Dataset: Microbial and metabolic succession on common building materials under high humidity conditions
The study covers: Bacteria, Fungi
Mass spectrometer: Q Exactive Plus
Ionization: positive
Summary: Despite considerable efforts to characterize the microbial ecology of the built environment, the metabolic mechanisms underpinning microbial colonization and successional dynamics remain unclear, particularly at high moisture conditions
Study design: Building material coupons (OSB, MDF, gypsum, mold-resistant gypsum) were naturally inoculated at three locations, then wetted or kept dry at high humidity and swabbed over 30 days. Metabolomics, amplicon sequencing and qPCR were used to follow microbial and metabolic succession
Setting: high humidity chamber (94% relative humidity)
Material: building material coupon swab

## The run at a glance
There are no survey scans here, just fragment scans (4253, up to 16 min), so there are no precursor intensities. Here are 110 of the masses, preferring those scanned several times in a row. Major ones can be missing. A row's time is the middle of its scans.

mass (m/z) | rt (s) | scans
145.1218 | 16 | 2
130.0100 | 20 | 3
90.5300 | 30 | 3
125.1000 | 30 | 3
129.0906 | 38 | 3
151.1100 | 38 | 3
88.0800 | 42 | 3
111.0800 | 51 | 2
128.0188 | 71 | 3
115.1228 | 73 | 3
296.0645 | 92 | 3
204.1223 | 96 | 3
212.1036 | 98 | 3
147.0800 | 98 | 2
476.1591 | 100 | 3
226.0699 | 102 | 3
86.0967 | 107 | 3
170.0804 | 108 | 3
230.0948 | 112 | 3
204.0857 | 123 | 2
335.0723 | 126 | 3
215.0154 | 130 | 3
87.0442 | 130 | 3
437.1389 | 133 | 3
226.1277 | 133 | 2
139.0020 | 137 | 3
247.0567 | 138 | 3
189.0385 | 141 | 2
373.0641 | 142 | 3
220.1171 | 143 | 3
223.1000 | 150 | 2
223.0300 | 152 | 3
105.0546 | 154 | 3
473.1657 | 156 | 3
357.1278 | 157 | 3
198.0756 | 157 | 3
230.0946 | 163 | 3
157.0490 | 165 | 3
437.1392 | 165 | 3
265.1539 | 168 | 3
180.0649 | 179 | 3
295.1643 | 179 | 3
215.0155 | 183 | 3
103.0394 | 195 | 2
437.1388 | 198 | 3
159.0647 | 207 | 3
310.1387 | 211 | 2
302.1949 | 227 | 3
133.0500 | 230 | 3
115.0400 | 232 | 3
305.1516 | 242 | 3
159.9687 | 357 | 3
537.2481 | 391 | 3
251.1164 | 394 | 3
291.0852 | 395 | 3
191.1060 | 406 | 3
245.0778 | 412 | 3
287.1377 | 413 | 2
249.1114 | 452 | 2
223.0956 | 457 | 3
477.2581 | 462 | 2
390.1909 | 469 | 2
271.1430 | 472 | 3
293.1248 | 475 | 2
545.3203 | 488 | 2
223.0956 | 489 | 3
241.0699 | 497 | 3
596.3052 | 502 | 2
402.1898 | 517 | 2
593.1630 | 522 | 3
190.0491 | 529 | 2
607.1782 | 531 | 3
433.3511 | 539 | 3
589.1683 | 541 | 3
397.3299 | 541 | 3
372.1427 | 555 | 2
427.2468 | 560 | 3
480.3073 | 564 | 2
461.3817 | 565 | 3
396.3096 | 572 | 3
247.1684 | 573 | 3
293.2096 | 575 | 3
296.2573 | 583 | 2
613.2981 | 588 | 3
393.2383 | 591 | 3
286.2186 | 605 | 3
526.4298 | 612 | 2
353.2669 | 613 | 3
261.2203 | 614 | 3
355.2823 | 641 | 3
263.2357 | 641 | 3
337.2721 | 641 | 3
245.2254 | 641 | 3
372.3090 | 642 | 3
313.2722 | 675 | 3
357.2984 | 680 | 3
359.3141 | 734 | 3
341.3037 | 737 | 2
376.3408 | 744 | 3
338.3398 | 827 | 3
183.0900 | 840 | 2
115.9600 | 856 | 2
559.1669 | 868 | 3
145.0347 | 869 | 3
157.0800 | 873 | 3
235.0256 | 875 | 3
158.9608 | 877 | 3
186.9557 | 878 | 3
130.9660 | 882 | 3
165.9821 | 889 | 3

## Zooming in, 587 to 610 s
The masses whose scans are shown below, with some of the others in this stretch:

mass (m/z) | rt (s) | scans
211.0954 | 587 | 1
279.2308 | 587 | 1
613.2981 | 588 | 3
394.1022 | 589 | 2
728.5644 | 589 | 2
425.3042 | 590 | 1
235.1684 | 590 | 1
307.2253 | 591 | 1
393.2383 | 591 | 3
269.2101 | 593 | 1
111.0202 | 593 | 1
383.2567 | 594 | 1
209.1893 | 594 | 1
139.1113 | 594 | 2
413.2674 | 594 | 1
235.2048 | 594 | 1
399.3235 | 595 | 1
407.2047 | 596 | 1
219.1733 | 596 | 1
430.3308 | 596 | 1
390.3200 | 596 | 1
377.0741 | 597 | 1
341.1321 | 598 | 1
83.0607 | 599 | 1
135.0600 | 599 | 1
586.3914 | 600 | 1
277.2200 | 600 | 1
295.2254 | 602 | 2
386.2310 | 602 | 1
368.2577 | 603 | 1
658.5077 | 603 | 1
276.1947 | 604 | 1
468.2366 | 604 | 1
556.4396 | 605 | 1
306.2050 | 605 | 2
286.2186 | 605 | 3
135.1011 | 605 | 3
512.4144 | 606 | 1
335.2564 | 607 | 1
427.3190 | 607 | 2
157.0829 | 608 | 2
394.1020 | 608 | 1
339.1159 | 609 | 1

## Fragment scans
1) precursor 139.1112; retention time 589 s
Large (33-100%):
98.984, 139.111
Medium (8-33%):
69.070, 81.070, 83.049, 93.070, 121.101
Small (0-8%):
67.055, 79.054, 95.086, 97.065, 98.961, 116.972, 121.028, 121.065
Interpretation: Ion C9H15O+, likely [M+H]+ of C9H14O; structure open.

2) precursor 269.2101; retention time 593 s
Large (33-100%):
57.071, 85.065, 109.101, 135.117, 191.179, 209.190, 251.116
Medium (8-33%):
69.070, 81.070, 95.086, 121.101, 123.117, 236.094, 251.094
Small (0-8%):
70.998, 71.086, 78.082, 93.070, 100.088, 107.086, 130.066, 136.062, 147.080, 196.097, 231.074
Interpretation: Ion C16H29O3+, likely [M+H]+ of C16H28O3; structure open. Estimated probability 0.81.
Fragment ions:
- 57.071 = C4H9+
- 69.070 = C5H9+
- 71.086 = C5H11+
- 81.070 = C6H9+
- 85.065 = C5H9O+
- 93.070 = C7H9+
- 95.086 = C7H11+
- 107.086 = C8H11+
- 109.101 = C8H13+
- 121.101 = C9H13+
- 123.117 = C9H15+
- 135.117 = C10H15+
- 147.080 = C10H11O+
- 191.179 = C14H23+ (loss of C2H6O3)
- 209.190 = C14H25O+ (loss of C2H4O2)

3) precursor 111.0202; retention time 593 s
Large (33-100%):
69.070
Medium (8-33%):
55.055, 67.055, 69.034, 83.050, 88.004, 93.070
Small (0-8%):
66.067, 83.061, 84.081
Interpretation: Ion formula C4H8KO+; adduct and structure open. This ion alone may not settle the call.

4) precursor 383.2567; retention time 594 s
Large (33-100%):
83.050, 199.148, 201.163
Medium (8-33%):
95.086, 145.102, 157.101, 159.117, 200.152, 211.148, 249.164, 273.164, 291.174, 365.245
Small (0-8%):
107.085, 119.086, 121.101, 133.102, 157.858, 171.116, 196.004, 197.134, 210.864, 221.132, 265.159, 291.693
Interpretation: Ion formula C25H35O3+; adduct and structure open. Estimated probability 1.00.
Fragment ions:
- 83.050 = C5H7O+
- 95.086 = C7H11+
- 107.085 = C8H11+
- 119.086 = C9H11+
- 121.101 = C9H13+
- 145.102 = C11H13+
- 157.101 = C12H13+
- 159.117 = C12H15+
- 171.116 = C13H15+
- 199.148 = C15H19+
- 201.163 = C15H21+
- 211.148 = C16H19+
- 221.132 = C17H17+
- 249.164 = C19H21+
- 265.159 = C19H21O+

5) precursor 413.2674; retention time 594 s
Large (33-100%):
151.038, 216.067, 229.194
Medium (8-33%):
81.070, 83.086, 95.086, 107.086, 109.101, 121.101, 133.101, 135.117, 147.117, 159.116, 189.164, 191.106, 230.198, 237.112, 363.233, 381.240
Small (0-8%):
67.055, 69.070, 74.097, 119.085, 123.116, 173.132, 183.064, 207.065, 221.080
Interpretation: Ion formula C26H37O4+; adduct and structure open. Estimated probability 0.98.
Fragment ions:
- 67.055 = C5H7+
- 69.070 = C5H9+
- 81.070 = C6H9+
- 83.086 = C6H11+
- 95.086 = C7H11+
- 107.086 = C8H11+
- 109.101 = C8H13+
- 119.085 = C9H11+
- 121.101 = C9H13+
- 123.116 = C9H15+
- 133.101 = C10H13+
- 135.117 = C10H15+
- 147.117 = C11H15+
- 151.038 = C8H7O3+
- 159.116 = C12H15+
- 173.132 = C13H17+
- 183.064 = C9H11O4+
- 189.164 = C14H21+
- 191.106 = C12H15O2+
- 207.065 = C11H11O4+
- 221.080 = C12H13O4+
- 229.194 = C17H25+
- 237.112 = C13H17O4+

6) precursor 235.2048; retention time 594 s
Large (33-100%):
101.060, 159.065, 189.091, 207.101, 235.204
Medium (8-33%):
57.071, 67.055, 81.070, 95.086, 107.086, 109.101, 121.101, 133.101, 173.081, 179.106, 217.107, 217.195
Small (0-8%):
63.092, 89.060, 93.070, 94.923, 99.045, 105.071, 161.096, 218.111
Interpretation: Best ion formula, uncertain: C16H27O+. Some main peaks are unassigned, so the spectrum may be mixed.

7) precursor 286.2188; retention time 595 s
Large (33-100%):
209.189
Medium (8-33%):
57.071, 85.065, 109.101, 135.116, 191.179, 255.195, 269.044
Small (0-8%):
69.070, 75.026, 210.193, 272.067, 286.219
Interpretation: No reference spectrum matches. Tentative formulas, best first: C16H32NOS+ 0.66. If right, neutral C16H31NOS, [M+H]+. If C16H32NOS+: peaks explained: 209.189 C14H25O+, 191.179 C14H23+, 135.116 C10H15+, 109.101 C8H13+, 85.065 C5H9O+, 75.026 C3H7S+, 69.070 C5H9+, 57.071 C4H9+.

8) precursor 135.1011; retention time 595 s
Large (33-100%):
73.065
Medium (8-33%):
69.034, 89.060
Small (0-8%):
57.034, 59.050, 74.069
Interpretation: [M+H]+ of C6H14O3, probably 2-(2-Ethoxyethoxy)ethanol, CCOCCOCCO. Estimated probability 0.80.
Fragment ions:
- 57.034 = C3H5O+
- 69.034 = C4H5O+
- 73.065 = C4H9O+ (*CCOCC)
- 89.060 = C4H9O2+ (loss of C2H6O)
Chance of each structure for C6H14O3 [M+H]+:
- 80% 2-(2-Ethoxyethoxy)ethanol, CCOCCOCCO
- 20% not listed

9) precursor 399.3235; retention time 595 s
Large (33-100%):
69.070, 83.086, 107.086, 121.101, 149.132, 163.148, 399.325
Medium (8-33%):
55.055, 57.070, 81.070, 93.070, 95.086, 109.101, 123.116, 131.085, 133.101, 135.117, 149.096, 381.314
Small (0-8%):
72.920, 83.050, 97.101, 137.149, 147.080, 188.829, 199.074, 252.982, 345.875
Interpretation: Ion formula C27H43O2+; adduct and structure open. Estimated probability 1.00.
Fragment ions:
- 55.055 = C4H7+
- 57.070 = C4H9+
- 69.070 = C5H9+
- 81.070 = C6H9+
- 83.050 = C5H7O+
- 83.086 = C6H11+
- 93.070 = C7H9+
- 95.086 = C7H11+
- 97.101 = C7H13+
- 107.086 = C8H11+
- 109.101 = C8H13+
- 121.101 = C9H13+
- 123.116 = C9H15+
- 131.085 = C10H11+
- 133.101 = C10H13+
- 135.117 = C10H15+
- 147.080 = C10H11O+
- 149.096 = C10H13O+
- 149.132 = C11H17+
- 163.148 = C12H19+
- 381.314 = C27H41O+ (loss of H2O)
- 399.325 = C27H43O2+ precursor
Chance of each structure:
- 11% Calcitriol, C=C1C(=CC=C2CCCC3(C)C2CCC3C(C)CCCC(C)(C)O)CC(O)CC1O as [M+H-H2O]+
- 7% CC(C)C(C)C=CC(C)C1CCC2C(=CC=C3CC(O)CCC3=O)CCCC21C as [M+H]+
- 6% CC1=C(C=CC2=CCCC3(C)C2CCC3C(C)CCCC(C)C)CC(O)CC1=O as [M+H]+
- 5% C=C1CCC(O)C(O)C1=CC=C1CCCC2(C)C1CCC2C(C)CCCC(C)(C)O as [M+H-H2O]+
- 71% not listed

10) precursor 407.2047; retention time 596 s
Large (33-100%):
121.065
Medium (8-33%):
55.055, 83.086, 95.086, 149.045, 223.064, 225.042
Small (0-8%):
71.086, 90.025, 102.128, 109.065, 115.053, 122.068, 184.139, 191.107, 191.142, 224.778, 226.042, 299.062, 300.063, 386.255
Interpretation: Best ion formula, uncertain: C22H31O7+. Estimated probability 0.79.
Fragment ions:
- 55.055 = C4H7+
- 71.086 = C5H11+
- 83.086 = C6H11+
- 95.086 = C7H11+
- 109.065 = C7H9O+
- 121.065 = C8H9O+
- 149.045 = C5H9O5+
- 191.107 = C12H15O2+

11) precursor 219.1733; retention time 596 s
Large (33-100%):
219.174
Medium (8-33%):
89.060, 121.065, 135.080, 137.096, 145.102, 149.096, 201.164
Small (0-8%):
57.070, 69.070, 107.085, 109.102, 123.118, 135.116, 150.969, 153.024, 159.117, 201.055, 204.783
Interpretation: Ion formula C15H23O+; adduct and structure open. Estimated probability 1.00.
Fragment ions:
- 57.070 = C4H9+
- 69.070 = C5H9+
- 107.085 = C8H11+
- 109.102 = C8H13+
- 121.065 = C8H9O+ (loss of C7H14)
- 123.118 = C9H15+ (loss of C6H8O)
- 135.080 = C9H11O+ (loss of C6H12)
- 135.116 = C10H15+ (loss of C5H8O)
- 137.096 = C9H13O+ (loss of C6H10)
- 145.102 = C11H13+ (loss of C4H10O)
- 149.096 = C10H13O+ (loss of C5H10)
- 159.117 = C12H15+ (loss of C3H8O)
- 201.164 = C15H21+ (loss of H2O)
- 219.174 = C15H23O+ precursor

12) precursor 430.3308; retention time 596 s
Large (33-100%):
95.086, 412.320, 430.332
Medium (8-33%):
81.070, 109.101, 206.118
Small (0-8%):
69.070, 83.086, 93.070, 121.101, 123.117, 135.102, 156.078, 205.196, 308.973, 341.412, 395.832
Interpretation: Ion formula C27H44NO3+; adduct and structure open. Estimated probability 1.00.
Fragment ions:
- 69.070 = C5H9+
- 81.070 = C6H9+
- 83.086 = C6H11+
- 93.070 = C7H9+
- 95.086 = C7H11+
- 109.101 = C8H13+
- 121.101 = C9H13+
- 123.117 = C9H15+
- 135.102 = C6H15O3+
- 206.118 = C12H16NO2+
- 412.320 = C27H42NO2+ (loss of H2O)
- 430.332 = C27H44NO3+ precursor

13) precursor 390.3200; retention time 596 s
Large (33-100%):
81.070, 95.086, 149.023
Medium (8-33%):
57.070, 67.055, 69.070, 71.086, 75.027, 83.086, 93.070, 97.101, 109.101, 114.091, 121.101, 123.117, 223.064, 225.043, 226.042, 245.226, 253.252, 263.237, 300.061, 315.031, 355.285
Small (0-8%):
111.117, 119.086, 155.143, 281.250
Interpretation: Ion C21H44NO5+, likely [M+NH4]+ of C21H40O5; structure open. Estimated probability 0.97.
Fragment ions:
- 57.070 = C4H9+
- 67.055 = C5H7+
- 69.070 = C5H9+
- 71.086 = C5H11+
- 81.070 = C6H9+
- 83.086 = C6H11+
- 93.070 = C7H9+
- 95.086 = C7H11+
- 97.101 = C7H13+
- 109.101 = C8H13+
- 111.117 = C8H15+
- 119.086 = C9H11+
- 121.101 = C9H13+
- 123.117 = C9H15+
- 155.143 = C10H19O+
- 245.226 = C18H29+
- 253.252 = C17H33O+
- 263.237 = C18H31O+
- 355.285 = C21H39O4+ (loss of H2O + NH3)

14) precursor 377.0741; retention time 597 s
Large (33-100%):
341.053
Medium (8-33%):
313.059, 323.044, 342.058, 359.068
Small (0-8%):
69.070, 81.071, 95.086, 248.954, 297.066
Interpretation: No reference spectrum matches. Tentative formulas, best first: C11H21O12S+ 0.10. Losses from the precursor: 3 H2O to 323.044, CH2O2 + H2O to 313.059. By mass alone: 95.086 C7H11+.

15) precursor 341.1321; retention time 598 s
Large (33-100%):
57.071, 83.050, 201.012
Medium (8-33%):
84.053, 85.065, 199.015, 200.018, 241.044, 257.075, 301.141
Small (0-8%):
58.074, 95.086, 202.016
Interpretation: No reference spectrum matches. No confident formula. By mass alone: 85.065 C5H9O+, 83.050 C5H7O+.

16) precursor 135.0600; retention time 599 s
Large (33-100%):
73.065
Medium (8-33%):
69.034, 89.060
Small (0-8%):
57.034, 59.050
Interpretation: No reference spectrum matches. No confident formula. By mass alone: 73.065 C4H9O+.

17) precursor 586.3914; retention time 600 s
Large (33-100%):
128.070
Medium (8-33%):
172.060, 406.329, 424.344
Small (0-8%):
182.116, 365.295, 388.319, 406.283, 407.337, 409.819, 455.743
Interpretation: Ion C31H56NO9+, likely [M+H]+ of C31H55NO9; structure open. Estimated probability 0.93. Likely class: Fatty Acyls.
Fragment ions:
- 128.070 = C6H10NO2+
- 172.060 = C7H10NO4+
Chance of each structure for C31H55NO9 [M+H]+:
- 41% epicoccamide D, CC(CCCCCCCCCCCCCCCCOC1OC(CO)C(O)C(O)C1O)C(O)=C1C(=O)C(C)N(C)C1=O
- 59% not listed

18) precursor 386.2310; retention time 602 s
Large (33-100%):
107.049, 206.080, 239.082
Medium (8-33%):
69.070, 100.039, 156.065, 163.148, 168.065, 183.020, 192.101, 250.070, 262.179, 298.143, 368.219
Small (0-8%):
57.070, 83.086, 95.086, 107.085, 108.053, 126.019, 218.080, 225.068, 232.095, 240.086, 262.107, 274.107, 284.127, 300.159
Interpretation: Ion C23H32NO4+, likely [M+H]+ of C23H31NO4; structure open. Estimated probability 0.72.
Fragment ions:
- 57.070 = C4H9+
- 69.070 = C5H9+
- 83.086 = C6H11+
- 100.039 = C4H6NO2+
- 107.049 = C7H7O+
- 126.019 = C5H4NO3+
- 156.065 = C7H10NO3+
- 163.148 = C12H19+
- 168.065 = C8H10NO3+
- 206.080 = C11H12NO3+
- 262.107 = C14H16NO4+
- 262.179 = C16H24NO2+
- 274.107 = C15H16NO4+
- 298.143 = C18H20NO3+ (loss of C5H12O)

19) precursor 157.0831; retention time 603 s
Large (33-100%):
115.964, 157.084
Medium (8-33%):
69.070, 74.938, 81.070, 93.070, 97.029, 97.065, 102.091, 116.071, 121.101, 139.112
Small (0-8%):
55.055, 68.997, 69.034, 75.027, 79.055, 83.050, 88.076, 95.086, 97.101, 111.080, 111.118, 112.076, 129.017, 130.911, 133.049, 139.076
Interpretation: Best ion formula, uncertain: C6H14NaO3+. This ion alone may not settle the call. Some main peaks are unassigned, so the spectrum may be mixed.

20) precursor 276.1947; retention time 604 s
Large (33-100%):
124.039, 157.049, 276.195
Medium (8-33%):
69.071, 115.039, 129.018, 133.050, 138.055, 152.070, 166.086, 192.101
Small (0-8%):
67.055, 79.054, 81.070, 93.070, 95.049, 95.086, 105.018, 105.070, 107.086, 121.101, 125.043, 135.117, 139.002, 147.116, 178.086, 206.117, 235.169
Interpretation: Best ion formula, uncertain: C17H26NO2+. This ion alone may not settle the call. Estimated probability 0.60.
Fragment ions:
- 67.055 = C5H7+
- 69.071 = C5H9+
- 79.054 = C6H7+
- 81.070 = C6H9+
- 93.070 = C7H9+
- 95.049 = C6H7O+
- 95.086 = C7H11+
- 105.070 = C8H9+
- 107.086 = C8H11+
- 121.101 = C9H13+
- 124.039 = C6H6NO2+
- 135.117 = C10H15+
- 138.055 = C7H8NO2+
- 147.116 = C11H15+
- 152.070 = C8H10NO2+
- 166.086 = C9H12NO2+
- 178.086 = C10H12NO2+ (loss of C7H14)
- 192.101 = C11H14NO2+ (loss of C6H12)
- 206.117 = C12H16NO2+ (loss of C5H10)
- 235.169 = C15H23O2+ (loss of C2H3N)
- 276.195 = C17H26NO2+ precursor

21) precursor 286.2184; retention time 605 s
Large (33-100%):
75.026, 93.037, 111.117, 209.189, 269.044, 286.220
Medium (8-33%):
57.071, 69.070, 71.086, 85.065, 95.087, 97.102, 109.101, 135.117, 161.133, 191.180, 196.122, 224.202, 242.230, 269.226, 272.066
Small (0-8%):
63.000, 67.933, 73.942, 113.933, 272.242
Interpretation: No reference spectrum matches. No confident formula. Losses from the precursor: CO2 to 242.230. By mass alone: 161.133 C12H17+, 111.117 C8H15+, 109.101 C8H13+, 97.102 C7H13+, 85.065 C5H9O+, 69.070 C5H9+.

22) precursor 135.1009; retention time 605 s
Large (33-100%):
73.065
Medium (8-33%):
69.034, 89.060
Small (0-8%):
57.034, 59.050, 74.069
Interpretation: [M+H]+ of C6H14O3, probably 2-(2-Ethoxyethoxy)ethanol, CCOCCOCCO. Estimated probability 0.77.
Fragment ions:
- 57.034 = C3H5O+
- 69.034 = C4H5O+
- 73.065 = C4H9O+ (*CCOCC)
- 89.060 = C4H9O2+ (loss of C2H6O)
Chance of each structure for C6H14O3 [M+H]+:
- 77% 2-(2-Ethoxyethoxy)ethanol, CCOCCOCCO
- 23% not listed

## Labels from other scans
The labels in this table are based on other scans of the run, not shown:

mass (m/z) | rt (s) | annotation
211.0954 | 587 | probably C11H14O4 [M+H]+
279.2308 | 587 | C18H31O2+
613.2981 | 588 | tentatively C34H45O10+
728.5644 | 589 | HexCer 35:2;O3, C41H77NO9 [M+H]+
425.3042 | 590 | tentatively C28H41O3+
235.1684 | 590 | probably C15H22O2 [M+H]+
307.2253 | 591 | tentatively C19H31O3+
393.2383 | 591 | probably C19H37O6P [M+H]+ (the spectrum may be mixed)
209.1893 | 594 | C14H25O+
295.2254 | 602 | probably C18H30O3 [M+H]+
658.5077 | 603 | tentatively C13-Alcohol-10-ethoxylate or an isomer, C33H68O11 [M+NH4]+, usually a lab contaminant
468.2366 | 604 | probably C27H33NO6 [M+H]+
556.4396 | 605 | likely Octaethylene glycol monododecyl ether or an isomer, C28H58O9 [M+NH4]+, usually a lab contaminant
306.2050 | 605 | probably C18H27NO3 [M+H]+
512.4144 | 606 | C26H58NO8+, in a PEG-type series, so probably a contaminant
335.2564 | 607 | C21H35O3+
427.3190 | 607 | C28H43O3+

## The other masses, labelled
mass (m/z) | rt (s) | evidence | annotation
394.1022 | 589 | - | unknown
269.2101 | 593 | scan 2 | probably C16H28O3 [M+H]+
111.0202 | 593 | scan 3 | probably C4H8KO+
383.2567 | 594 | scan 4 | C25H35O3+
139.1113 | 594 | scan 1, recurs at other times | probably C9H14O [M+H]+ (perhaps background, or a peak's tail)
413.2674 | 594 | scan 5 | C26H37O4+
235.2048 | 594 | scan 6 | tentatively C16H27O+ (the spectrum may be mixed)
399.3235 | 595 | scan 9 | C27H43O2+
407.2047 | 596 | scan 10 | tentatively C22H31O7+
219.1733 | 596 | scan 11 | C15H23O+
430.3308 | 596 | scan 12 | C27H44NO3+
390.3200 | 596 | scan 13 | probably C21H40O5 [M+NH4]+
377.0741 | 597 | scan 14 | unknown
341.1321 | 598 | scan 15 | unknown
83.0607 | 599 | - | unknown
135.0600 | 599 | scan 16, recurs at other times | unknown (perhaps background, or a peak's tail)
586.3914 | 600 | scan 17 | probably C31H55NO9 [M+H]+
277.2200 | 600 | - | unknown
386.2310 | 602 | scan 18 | probably C23H31NO4 [M+H]+
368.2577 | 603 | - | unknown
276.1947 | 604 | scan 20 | tentatively C17H26NO2+
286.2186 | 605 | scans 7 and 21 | unknown
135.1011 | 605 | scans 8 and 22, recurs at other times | likely 2-(2-Ethoxyethoxy)ethanol, C6H14O3 [M+H]+, usually a lab contaminant (perhaps background, or a peak's tail)
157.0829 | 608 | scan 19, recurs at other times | tentatively C6H14NaO3+ (the spectrum may be mixed) (perhaps background, or a peak's tail)
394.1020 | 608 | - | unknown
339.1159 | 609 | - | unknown